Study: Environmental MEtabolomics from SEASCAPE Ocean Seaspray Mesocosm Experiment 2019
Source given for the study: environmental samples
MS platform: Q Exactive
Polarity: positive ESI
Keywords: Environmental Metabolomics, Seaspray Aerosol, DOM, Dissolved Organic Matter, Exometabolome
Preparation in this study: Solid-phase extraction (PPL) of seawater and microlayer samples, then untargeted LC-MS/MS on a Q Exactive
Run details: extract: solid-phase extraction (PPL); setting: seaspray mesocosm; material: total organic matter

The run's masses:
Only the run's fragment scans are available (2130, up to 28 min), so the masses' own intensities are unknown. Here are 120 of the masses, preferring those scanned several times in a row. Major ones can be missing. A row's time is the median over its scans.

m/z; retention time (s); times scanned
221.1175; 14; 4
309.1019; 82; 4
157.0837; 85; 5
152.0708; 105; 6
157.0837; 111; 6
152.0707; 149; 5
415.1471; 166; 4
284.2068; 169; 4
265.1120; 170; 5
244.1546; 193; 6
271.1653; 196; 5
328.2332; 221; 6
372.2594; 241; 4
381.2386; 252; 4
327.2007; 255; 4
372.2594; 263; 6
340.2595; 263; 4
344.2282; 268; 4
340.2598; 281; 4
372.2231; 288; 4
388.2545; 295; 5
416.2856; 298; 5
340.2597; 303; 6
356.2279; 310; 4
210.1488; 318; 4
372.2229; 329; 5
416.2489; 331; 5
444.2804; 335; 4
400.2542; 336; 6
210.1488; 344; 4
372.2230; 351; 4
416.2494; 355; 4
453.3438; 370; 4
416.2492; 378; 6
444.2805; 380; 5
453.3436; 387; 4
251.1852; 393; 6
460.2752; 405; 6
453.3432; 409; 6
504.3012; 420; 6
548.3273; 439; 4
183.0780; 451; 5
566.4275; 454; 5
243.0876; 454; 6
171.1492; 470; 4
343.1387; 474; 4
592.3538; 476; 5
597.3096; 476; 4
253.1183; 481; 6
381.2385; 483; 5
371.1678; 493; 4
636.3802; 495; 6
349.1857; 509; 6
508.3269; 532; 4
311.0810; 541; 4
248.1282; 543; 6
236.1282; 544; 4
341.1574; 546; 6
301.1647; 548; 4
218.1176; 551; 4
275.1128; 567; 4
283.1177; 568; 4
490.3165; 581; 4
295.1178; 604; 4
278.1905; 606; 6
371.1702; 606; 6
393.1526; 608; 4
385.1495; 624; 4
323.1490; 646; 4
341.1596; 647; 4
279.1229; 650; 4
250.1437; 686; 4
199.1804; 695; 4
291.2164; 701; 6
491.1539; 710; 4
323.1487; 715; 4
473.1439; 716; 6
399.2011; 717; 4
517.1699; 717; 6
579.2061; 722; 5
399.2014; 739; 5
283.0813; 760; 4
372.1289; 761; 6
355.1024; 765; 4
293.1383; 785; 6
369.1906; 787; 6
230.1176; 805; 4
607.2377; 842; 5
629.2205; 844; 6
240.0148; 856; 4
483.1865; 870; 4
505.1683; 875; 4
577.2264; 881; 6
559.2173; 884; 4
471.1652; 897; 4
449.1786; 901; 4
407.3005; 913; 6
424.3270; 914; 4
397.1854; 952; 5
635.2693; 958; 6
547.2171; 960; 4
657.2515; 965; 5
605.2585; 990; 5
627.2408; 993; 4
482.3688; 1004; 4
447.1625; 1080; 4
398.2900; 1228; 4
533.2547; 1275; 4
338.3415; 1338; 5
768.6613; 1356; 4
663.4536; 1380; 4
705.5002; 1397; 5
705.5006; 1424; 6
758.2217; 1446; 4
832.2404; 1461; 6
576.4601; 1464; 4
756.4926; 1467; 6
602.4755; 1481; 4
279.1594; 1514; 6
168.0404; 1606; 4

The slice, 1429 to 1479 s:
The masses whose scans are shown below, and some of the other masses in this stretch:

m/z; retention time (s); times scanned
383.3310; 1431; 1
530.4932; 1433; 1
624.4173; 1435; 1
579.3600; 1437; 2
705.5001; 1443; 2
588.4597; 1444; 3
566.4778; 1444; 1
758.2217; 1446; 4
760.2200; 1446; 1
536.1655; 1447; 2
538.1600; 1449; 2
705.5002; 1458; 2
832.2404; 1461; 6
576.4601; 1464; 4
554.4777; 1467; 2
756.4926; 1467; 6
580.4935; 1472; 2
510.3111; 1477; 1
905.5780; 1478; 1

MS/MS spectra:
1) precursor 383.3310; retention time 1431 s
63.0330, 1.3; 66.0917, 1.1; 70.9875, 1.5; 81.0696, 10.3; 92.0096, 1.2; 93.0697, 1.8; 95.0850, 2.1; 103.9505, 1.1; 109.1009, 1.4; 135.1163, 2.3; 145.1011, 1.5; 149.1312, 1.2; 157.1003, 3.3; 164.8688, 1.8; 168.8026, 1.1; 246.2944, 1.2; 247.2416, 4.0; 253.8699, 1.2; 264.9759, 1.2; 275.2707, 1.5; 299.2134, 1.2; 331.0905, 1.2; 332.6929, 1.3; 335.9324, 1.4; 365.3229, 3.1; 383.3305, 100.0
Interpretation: Ion C27H43O+, likely [M+H]+ of C27H42O; structure open. Class: Steroids and steroid derivatives.
Assigned peaks:
m/z 81.0696 C6H9+
m/z 93.0697 C7H9+
m/z 95.0850 C7H11+
m/z 109.1009 C8H13+
m/z 135.1163 C10H15+
m/z 145.1011 C11H13+
m/z 157.1003 C12H13+
m/z 247.2416 C18H31+
m/z 383.3305 precursor
Chance of each structure:
7alpha,25-dihydroxycholesterol, CC(CCCC(C)(C)O)C1CCC2C3C(O)C=C4CC(O)CCC4(C)C3CCC12C as [M+H-2H2O]+ 0.12
alfacalcidol, C=C1C(=CC=C2CCCC3(C)C2CCC3C(C)CCCC(C)C)CC(O)CC1O as [M+H-H2O]+ 0.09
CC(C)CCCC(C)C1CCC2C3C(C=O)=C4C=CCCC4(C)C3CCC12C as [M+H]+ 0.06
4beta,7alpha-dihydroxycholesterol, CC(C)CCCC(C)C1CCC2C3C(O)C=C4C(O)C(O)CCC4(C)C3CCC12C as [M+H-2H2O]+ 0.06
7-Oxocholesterol, CC(C)CCCC(C)C1CCC2C3C(=O)C=C4CC(O)CCC4(C)C3CCC12C as [M+H-H2O]+ 0.05
not listed 0.62

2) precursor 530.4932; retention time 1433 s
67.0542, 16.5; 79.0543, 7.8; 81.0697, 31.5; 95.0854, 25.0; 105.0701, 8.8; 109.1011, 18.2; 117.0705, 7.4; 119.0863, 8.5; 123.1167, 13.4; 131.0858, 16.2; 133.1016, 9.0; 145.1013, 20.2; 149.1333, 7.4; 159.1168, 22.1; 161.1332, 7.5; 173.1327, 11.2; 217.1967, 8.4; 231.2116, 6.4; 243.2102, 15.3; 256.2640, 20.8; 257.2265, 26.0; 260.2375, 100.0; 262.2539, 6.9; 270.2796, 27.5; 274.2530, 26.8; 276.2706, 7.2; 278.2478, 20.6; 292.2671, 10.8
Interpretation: The ion is C35H64NO2+.
Assigned peaks:
m/z 67.0542 C5H7+
m/z 79.0543 C6H7+
m/z 81.0697 C6H9+
m/z 95.0854 C7H11+
m/z 105.0701 C8H9+
m/z 109.1011 C8H13+
m/z 117.0705 C9H9+
m/z 119.0863 C9H11+
m/z 123.1167 C9H15+
m/z 131.0858 C10H11+
m/z 133.1016 C10H13+
m/z 145.1013 C11H13+
m/z 149.1333 C11H17+
m/z 159.1168 C12H15+
m/z 161.1332 C12H17+
m/z 173.1327 C13H17+
m/z 231.2116 C17H27+
m/z 243.2102 C18H27+
m/z 256.2640 C16H34NO+
m/z 257.2265 C19H29+
m/z 260.2375 C18H30N+
m/z 270.2796 C17H36NO+
m/z 274.2530 C19H32N+
m/z 278.2478 C18H32NO+

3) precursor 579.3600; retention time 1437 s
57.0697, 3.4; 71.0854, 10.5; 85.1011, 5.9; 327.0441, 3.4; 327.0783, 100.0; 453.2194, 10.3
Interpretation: Ion C36H52O4P+, likely [M+H]+ of C36H51O4P; structure open. Class: Organic phosphoric acids and derivatives.
Assigned peaks:
m/z 71.0854 C5H11+
m/z 85.1011 C6H13+
m/z 327.0783 C18H16O4P+
m/z 453.2194 C27H34O4P+
Chance of each structure for C36H51O4P [M+H]+:
bis(4-nonylphenyl) phenyl phosphate, CCCCCCCCCc1ccc(OP(=O)(Oc2ccccc2)Oc2ccc(CCCCCCCCC)cc2)cc1 0.05
bis(2-nonylphenyl) phenyl phosphate, CCCCCCCCCc1ccccc1OP(=O)(Oc1ccccc1)Oc1ccccc1CCCCCCCCC 0.05
not listed 0.90

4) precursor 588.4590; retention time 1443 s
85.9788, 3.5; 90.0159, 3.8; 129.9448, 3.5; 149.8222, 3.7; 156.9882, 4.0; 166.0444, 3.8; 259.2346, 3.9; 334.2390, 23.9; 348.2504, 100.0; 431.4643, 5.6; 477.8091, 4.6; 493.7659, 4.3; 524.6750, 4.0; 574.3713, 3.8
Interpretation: Ion C34H63NNaO5+, likely [M+Na]+ of C34H63NO5; structure open. Class: Carboxylic acids and derivatives. This scan alone may not settle the call.
Assigned peaks:
m/z 348.2504 C19H35NNaO3+
Chance of each structure for C34H63NO5 [M+Na]+:
CC(C)CCCCCCCC=CCCC(=O)OC(CCCCCCCCCCCC(C)C)CC(=O)NCC(=O)O 0.28
CCCCCC=CCCCCCCCC(=O)OC(CCCCCCCC)CCCCCCCC(=O)NCC(=O)O 0.13
2-[9-[(Z)-tetradec-9-enoyl]oxyoctadecanoylamino]acetic acid, CCCCC=CCCCCCCCC(=O)OC(CCCCCCCCC)CCCCCCCC(=O)NCC(=O)O 0.03
not listed 0.56

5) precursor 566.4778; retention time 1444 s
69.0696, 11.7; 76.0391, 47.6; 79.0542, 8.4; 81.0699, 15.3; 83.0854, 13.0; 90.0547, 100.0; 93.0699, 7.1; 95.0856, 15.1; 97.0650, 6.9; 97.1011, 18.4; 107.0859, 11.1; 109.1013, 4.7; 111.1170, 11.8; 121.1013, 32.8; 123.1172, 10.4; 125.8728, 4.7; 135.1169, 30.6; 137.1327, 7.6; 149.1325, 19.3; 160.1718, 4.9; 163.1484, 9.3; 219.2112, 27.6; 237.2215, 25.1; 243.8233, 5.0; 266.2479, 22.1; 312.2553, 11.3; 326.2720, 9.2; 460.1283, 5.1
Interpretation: Comes out with scan 4, and together they fit one molecule, C34H63NO5, as [M+Na]+ there and [M+H]+ here. That would make the ion C34H64NO5+.
Assigned peaks:
m/z 69.0696 C5H9+
m/z 76.0391 C2H6NO2+
m/z 79.0542 C6H7+
m/z 81.0699 C6H9+
m/z 83.0854 C6H11+
m/z 90.0547 C3H8NO2+
m/z 93.0699 C7H9+
m/z 95.0856 C7H11+
m/z 97.0650 C6H9O+
m/z 97.1011 C7H13+
m/z 107.0859 C8H11+
m/z 109.1013 C8H13+
m/z 111.1170 C8H15+
m/z 121.1013 C9H13+
m/z 123.1172 C9H15+
m/z 135.1169 C10H15+
m/z 137.1327 C10H17+
m/z 149.1325 C11H17+
m/z 163.1484 C12H19+
m/z 219.2112 C16H27+
m/z 237.2215 C16H29O+
m/z 266.2479 C17H32NO+

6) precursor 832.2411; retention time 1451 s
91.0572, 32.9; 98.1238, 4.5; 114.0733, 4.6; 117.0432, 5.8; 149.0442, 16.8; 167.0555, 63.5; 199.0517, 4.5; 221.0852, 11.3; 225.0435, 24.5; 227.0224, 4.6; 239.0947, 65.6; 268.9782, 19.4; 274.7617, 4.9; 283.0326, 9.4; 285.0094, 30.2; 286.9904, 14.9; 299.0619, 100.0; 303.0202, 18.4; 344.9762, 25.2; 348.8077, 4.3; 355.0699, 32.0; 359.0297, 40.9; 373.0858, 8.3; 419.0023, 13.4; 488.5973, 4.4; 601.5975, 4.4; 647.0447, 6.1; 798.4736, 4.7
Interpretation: Reads as siloxane background ion.

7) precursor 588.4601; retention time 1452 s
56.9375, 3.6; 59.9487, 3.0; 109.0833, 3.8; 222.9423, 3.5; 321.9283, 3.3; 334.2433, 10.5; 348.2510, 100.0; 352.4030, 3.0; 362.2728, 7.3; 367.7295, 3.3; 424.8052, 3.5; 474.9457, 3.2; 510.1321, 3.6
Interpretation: Ion C34H63NNaO5+, likely [M+Na]+ of C34H63NO5; structure open. Class: Carboxylic acids and derivatives. This scan alone may not settle the call.
Assigned peaks:
m/z 348.2510 C19H35NNaO3+
Chance of each structure for C34H63NO5 [M+Na]+:
CC(C)CCCCCCCC=CCCC(=O)OC(CCCCCCCCCCCC(C)C)CC(=O)NCC(=O)O 0.28
CCCCCC=CCCCCCCCC(=O)OC(CCCCCCCC)CCCCCCCC(=O)NCC(=O)O 0.13
2-[9-[(Z)-tetradec-9-enoyl]oxyoctadecanoylamino]acetic acid, CCCCC=CCCCCCCCC(=O)OC(CCCCCCCCC)CCCCCCCC(=O)NCC(=O)O 0.03
not listed 0.56

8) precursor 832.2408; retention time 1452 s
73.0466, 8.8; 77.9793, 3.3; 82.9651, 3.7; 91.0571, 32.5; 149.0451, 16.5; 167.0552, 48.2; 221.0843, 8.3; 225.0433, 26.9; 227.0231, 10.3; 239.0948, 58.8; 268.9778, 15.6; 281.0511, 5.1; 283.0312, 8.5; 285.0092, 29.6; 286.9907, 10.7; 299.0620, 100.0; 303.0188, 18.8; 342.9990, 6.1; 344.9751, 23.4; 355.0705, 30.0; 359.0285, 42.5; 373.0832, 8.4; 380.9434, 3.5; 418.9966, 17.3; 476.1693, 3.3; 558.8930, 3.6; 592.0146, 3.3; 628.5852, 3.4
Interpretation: Reads as siloxane background ion.

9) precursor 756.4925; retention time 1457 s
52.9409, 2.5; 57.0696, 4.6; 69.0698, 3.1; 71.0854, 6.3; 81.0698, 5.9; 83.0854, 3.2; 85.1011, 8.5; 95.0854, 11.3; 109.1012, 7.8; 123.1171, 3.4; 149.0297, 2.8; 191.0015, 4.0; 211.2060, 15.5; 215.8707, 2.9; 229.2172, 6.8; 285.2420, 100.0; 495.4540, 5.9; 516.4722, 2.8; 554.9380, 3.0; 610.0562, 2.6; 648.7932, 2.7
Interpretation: Likely the lipid SQDG 28:0 (C37H70O12S, [M+NH4]+).
Assigned peaks:
m/z 57.0696 C4H9+
m/z 71.0854 C5H11+
m/z 81.0698 C6H9+
m/z 85.1011 C6H13+
m/z 95.0854 C7H11+
m/z 109.1012 C8H13+
m/z 191.0015 C6H7O5S+
m/z 211.2060 C14H27O+
m/z 285.2420 C17H33O3+

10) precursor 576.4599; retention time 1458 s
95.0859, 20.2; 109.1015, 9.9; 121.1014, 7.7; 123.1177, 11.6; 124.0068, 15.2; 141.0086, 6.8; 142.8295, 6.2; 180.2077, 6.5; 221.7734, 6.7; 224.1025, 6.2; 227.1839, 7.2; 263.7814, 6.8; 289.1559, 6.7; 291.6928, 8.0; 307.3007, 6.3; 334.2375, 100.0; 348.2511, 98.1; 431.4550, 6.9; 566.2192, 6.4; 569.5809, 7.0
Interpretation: The ion is C33H63NNaO5+. Class: Carboxylic acids and derivatives. This scan alone may not settle the call.
Assigned peaks:
m/z 95.0859 C7H11+
m/z 109.1015 C8H13+
m/z 121.1014 C9H13+
m/z 123.1177 C9H15+
m/z 348.2511 C19H35NNaO3+

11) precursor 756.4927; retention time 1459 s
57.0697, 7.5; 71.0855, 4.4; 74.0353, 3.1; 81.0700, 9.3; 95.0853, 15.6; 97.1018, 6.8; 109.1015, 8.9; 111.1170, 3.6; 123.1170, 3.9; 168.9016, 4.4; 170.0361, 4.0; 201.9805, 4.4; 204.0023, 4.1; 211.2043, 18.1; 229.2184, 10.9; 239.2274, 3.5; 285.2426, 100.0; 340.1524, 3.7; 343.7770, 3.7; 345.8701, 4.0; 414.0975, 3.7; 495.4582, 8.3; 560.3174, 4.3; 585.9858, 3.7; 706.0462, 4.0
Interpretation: Likely the lipid SQDG 28:0 (C37H70O12S, [M+NH4]+).
Assigned peaks:
m/z 57.0697 C4H9+
m/z 71.0855 C5H11+
m/z 81.0700 C6H9+
m/z 95.0853 C7H11+
m/z 97.1018 C7H13+
m/z 109.1015 C8H13+
m/z 201.9805 C6H4NO5S+
m/z 285.2426 C17H33O3+
m/z 495.4582 C32H63OS+

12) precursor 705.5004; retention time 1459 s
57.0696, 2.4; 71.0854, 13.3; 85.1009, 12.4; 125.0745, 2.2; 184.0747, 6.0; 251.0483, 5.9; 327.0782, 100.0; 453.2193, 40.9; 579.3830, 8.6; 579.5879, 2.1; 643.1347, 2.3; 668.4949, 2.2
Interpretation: Tentative composition C45H70O4P+. Class: Organic phosphoric acids and derivatives.
Assigned peaks:
m/z 71.0854 C5H11+
m/z 85.1009 C6H13+
m/z 327.0782 C18H16O4P+
m/z 453.2193 C27H34O4P+
Chance of each structure for C45H69O4P [M+H]+:
tris(2-nonylphenyl) phosphate, CCCCCCCCCc1ccccc1OP(=O)(Oc1ccccc1CCCCCCCCC)Oc1ccccc1CCCCCCCCC 0.09
tris[2-(7-methyloctyl)phenyl] phosphate, CC(C)CCCCCCc1ccccc1OP(=O)(Oc1ccccc1CCCCCCC(C)C)Oc1ccccc1CCCCCCC(C)C 0.07
tris(4-nonylphenyl) phosphate, CCCCCCCCCc1ccc(OP(=O)(Oc2ccc(CCCCCCCCC)cc2)Oc2ccc(CCCCCCCCC)cc2)cc1 0.07
CCCCCCC(C)(C)c1ccc(OP(=O)(Oc2ccc(C(C)(C)CCCCCC)cc2)Oc2ccc(C(C)(C)CCCCCC)cc2)cc1 (in silico) 0.04
not listed 0.73

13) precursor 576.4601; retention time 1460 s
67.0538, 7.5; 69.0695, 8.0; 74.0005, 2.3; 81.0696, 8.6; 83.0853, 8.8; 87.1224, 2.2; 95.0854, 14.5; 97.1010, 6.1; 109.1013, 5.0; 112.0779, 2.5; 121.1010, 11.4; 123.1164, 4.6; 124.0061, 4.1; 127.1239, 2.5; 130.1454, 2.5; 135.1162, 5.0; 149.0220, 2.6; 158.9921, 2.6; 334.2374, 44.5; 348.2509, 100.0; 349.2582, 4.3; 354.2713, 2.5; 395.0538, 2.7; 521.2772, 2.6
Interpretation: Ion C33H63NNaO5+, likely [M+Na]+ of C33H63NO5; structure open. Class: Carboxylic acids and derivatives. This scan alone may not settle the call.
Assigned peaks:
m/z 67.0538 C5H7+
m/z 69.0695 C5H9+
m/z 81.0696 C6H9+
m/z 83.0853 C6H11+
m/z 95.0854 C7H11+
m/z 97.1010 C7H13+
m/z 109.1013 C8H13+
m/z 121.1010 C9H13+
m/z 123.1164 C9H15+
m/z 135.1162 C10H15+
m/z 348.2509 C19H35NNaO3+
Chance of each structure for C33H63NO5 [M+Na]+:
Topostin B-553, CCCCCCCCCCCCCC(CC(=O)NCC(=O)O)OC(=O)CCCCCCCCCCCC(C)C 0.26
NAGly 15:0/16:0, CCCCCCCCCCCCCCC(=O)OC(CCCCCCCC)CCCCCCC(=O)NCC(=O)O 0.24
CC(C)CCCCCCCCCCCC(=O)OC(CCCCCCCCCCC(C)C)CC(=O)NCC(=O)O 0.07
CC(C)CCCCCCCCCCCC(CC(=O)NCC(=O)O)OC(=O)CCCCCCCCCCC(C)C 0.05
not listed 0.38

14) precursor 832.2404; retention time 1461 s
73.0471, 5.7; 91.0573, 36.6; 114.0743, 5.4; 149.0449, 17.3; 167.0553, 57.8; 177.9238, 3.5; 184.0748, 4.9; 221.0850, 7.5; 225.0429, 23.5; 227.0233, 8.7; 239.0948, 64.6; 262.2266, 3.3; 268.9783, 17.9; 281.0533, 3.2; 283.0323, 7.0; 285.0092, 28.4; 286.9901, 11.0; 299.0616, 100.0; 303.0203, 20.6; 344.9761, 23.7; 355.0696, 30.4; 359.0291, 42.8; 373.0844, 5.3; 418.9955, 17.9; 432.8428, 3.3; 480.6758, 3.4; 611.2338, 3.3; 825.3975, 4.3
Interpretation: Reads as siloxane background ion.

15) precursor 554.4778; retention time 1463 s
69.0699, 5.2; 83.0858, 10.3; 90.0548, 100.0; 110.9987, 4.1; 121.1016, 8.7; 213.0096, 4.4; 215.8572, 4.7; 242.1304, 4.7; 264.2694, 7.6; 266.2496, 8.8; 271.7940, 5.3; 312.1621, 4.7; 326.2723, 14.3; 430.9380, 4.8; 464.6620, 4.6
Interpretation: Elutes with scan 13, and the two masses fit one molecule, C33H63NO5, as [M+Na]+ there and [M+H]+ here. That would make the ion C33H64NO5+.
Assigned peaks:
m/z 69.0699 C5H9+
m/z 83.0858 C6H11+
m/z 90.0548 C3H8NO2+
m/z 121.1016 C9H13+
m/z 264.2694 C18H34N+

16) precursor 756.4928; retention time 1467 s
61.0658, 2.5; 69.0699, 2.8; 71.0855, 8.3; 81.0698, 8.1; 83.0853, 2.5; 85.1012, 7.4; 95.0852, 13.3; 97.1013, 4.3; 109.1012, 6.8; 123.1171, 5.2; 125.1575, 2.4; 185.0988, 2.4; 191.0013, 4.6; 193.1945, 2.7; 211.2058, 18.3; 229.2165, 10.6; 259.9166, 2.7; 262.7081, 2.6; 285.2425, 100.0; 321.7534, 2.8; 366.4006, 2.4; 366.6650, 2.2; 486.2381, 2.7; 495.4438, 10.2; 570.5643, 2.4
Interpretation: Likely the lipid SQDG 28:0 (C37H70O12S, [M+NH4]+).
Assigned peaks:
m/z 71.0855 C5H11+
m/z 81.0698 C6H9+
m/z 85.1012 C6H13+
m/z 95.0852 C7H11+
m/z 97.1013 C7H13+
m/z 109.1012 C8H13+
m/z 123.1171 C9H15+
m/z 191.0013 C6H7O5S+
m/z 211.2058 C14H27O+
m/z 229.2165 C14H29O2+
m/z 285.2425 C17H33O3+
m/z 495.4438 C34H57NO+•

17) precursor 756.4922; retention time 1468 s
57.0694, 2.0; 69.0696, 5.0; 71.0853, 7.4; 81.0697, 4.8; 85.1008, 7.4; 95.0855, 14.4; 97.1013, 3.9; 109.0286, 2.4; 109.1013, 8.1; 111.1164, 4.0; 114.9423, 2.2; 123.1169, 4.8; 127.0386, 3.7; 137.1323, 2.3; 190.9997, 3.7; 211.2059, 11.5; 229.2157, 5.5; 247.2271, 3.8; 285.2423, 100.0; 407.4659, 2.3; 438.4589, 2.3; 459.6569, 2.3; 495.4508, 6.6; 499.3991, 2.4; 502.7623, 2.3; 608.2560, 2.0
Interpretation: Likely the lipid SQDG 28:0 (C37H70O12S, [M+NH4]+).
Assigned peaks:
m/z 69.0696 C5H9+
m/z 71.0853 C5H11+
m/z 81.0697 C6H9+
m/z 85.1008 C6H13+
m/z 95.0855 C7H11+
m/z 109.1013 C8H13+
m/z 123.1169 C9H15+
m/z 211.2059 C14H27O+
m/z 229.2157 C14H29O2+
m/z 285.2423 C17H33O3+

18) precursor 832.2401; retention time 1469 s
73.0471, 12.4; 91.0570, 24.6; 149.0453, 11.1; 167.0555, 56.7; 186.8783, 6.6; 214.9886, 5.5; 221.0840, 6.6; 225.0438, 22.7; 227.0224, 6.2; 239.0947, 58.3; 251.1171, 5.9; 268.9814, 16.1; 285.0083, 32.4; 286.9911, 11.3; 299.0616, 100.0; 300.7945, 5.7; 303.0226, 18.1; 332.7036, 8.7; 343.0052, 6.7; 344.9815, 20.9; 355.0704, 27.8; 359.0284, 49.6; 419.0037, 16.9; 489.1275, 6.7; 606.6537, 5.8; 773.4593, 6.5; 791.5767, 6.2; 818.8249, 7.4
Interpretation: Reads as siloxane background ion.

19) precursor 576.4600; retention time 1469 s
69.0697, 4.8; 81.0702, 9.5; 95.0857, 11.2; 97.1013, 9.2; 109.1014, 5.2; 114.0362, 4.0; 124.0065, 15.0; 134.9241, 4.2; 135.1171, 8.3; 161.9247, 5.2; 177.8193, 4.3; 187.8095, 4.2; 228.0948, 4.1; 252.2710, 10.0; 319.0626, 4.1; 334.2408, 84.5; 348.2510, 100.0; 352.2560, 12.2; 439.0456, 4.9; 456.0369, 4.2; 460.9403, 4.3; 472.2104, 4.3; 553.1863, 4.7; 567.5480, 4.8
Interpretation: The ion is C33H63NNaO5+. This scan alone may not settle the call.

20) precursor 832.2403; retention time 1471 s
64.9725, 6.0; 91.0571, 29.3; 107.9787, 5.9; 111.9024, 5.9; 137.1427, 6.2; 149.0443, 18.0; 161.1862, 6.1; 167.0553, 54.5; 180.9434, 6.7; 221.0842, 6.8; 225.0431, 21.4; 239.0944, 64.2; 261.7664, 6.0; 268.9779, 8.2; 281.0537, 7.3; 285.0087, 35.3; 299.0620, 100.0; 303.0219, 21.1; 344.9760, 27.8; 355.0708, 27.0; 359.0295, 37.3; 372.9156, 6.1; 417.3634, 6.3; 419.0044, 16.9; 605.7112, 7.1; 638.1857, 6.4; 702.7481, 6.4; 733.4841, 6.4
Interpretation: Reads as siloxane background ion.

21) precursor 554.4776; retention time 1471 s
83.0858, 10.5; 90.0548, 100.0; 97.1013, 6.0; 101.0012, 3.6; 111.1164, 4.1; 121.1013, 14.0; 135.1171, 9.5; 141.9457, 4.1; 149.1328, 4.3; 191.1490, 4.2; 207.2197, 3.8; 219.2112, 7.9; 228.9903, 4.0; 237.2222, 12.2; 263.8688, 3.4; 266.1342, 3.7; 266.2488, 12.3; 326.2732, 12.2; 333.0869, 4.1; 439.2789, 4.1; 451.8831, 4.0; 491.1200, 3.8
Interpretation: Comes out with scan 13, and the two masses fit one molecule, C33H63NO5, as [M+Na]+ there and [M+H]+ here. That would make the ion C33H64NO5+.
Assigned peaks:
m/z 83.0858 C6H11+
m/z 90.0548 C3H8NO2+
m/z 97.1013 C7H13+
m/z 111.1164 C8H15+
m/z 121.1013 C9H13+
m/z 135.1171 C10H15+
m/z 149.1328 C11H17+
m/z 219.2112 C16H27+
m/z 237.2222 C16H29O+

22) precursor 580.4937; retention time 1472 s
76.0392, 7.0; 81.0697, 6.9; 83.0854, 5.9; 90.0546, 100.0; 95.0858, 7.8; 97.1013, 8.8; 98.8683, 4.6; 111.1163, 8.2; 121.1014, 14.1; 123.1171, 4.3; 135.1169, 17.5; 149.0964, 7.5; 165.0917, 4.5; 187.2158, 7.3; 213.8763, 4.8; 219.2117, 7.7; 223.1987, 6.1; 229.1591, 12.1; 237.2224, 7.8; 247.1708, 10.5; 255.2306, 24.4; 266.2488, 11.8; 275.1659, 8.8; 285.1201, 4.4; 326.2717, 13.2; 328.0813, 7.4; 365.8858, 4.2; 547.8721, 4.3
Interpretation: Ion C35H66NO5+, likely [M+H]+ of C35H65NO5; structure open. Class: Carboxylic acids and derivatives. This scan alone may not settle the call.
Assigned peaks:
m/z 76.0392 C2H6NO2+
m/z 81.0697 C6H9+
m/z 83.0854 C6H11+
m/z 90.0546 C3H8NO2+
m/z 95.0858 C7H11+
m/z 97.1013 C7H13+
m/z 111.1163 C8H15+
m/z 121.1014 C9H13+
m/z 123.1171 C9H15+
m/z 135.1169 C10H15+
m/z 149.0964 C10H13O+
m/z 165.0917 C10H13O2+
m/z 229.1591 C16H21O+
Chance of each structure for C35H65NO5 [M+H]+:
COC(=O)CNC(=O)CC(CCCCCCCCCCCC(C)C)OC(=O)CCC=CCCCCCCCC(C)C 0.42
not listed 0.58

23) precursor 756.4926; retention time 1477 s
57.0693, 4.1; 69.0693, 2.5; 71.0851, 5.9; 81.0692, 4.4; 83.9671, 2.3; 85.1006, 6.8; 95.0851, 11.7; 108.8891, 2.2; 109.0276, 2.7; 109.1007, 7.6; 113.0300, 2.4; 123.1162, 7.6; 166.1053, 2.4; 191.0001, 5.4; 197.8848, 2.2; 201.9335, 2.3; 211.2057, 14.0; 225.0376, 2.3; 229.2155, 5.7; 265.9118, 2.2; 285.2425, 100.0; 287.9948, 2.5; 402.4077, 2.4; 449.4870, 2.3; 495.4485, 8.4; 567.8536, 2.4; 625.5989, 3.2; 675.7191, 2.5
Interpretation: Likely the lipid SQDG 28:0 (C37H70O12S, [M+NH4]+).
Assigned peaks:
m/z 57.0693 C4H9+
m/z 71.0851 C5H11+
m/z 81.0692 C6H9+
m/z 85.1006 C6H13+
m/z 95.0851 C7H11+
m/z 109.1007 C8H13+
m/z 123.1162 C9H15+
m/z 191.0001 C6H7O5S+
m/z 211.2057 C14H27O+
m/z 229.2155 C14H29O2+
m/z 285.2425 C17H33O3+

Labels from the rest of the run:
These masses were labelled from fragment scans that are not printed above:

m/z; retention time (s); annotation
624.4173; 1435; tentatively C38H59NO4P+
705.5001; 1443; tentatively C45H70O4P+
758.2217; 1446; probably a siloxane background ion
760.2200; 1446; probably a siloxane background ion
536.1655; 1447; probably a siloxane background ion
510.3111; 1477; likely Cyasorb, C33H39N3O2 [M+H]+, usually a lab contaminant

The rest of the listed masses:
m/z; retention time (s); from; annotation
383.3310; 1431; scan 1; probably C27H42O [M+H]+
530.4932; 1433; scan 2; C35H64NO2+
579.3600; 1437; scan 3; probably C36H51O4P [M+H]+
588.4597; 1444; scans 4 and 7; probably C34H63NO5 [M+Na]+
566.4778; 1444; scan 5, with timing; probably [M+H]+ of the molecule that gives 588.4597 (C34H63NO5)
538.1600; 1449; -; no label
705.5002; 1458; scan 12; tentatively C45H70O4P+
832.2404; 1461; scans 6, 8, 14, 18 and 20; probably a siloxane background ion
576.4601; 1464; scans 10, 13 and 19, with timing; probably [M+Na]+ of the molecule that gives 554.4777 (C33H63NO5)
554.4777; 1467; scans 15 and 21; probably C33H63NO5 [M+H]+
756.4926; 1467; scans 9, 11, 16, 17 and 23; likely SQDG 28:0, C37H70O12S [M+NH4]+
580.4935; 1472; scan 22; probably C35H65NO5 [M+H]+
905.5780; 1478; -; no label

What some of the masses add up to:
- At 1444 s, 2 masses probably come from one molecule, C34H63NO5: 588.4597 [M+Na]+ and 566.4778 [M+H]+.
- At 1467 s, 2 masses probably come from one molecule, C33H63NO5: 554.4777 [M+H]+ and 576.4601 [M+Na]+.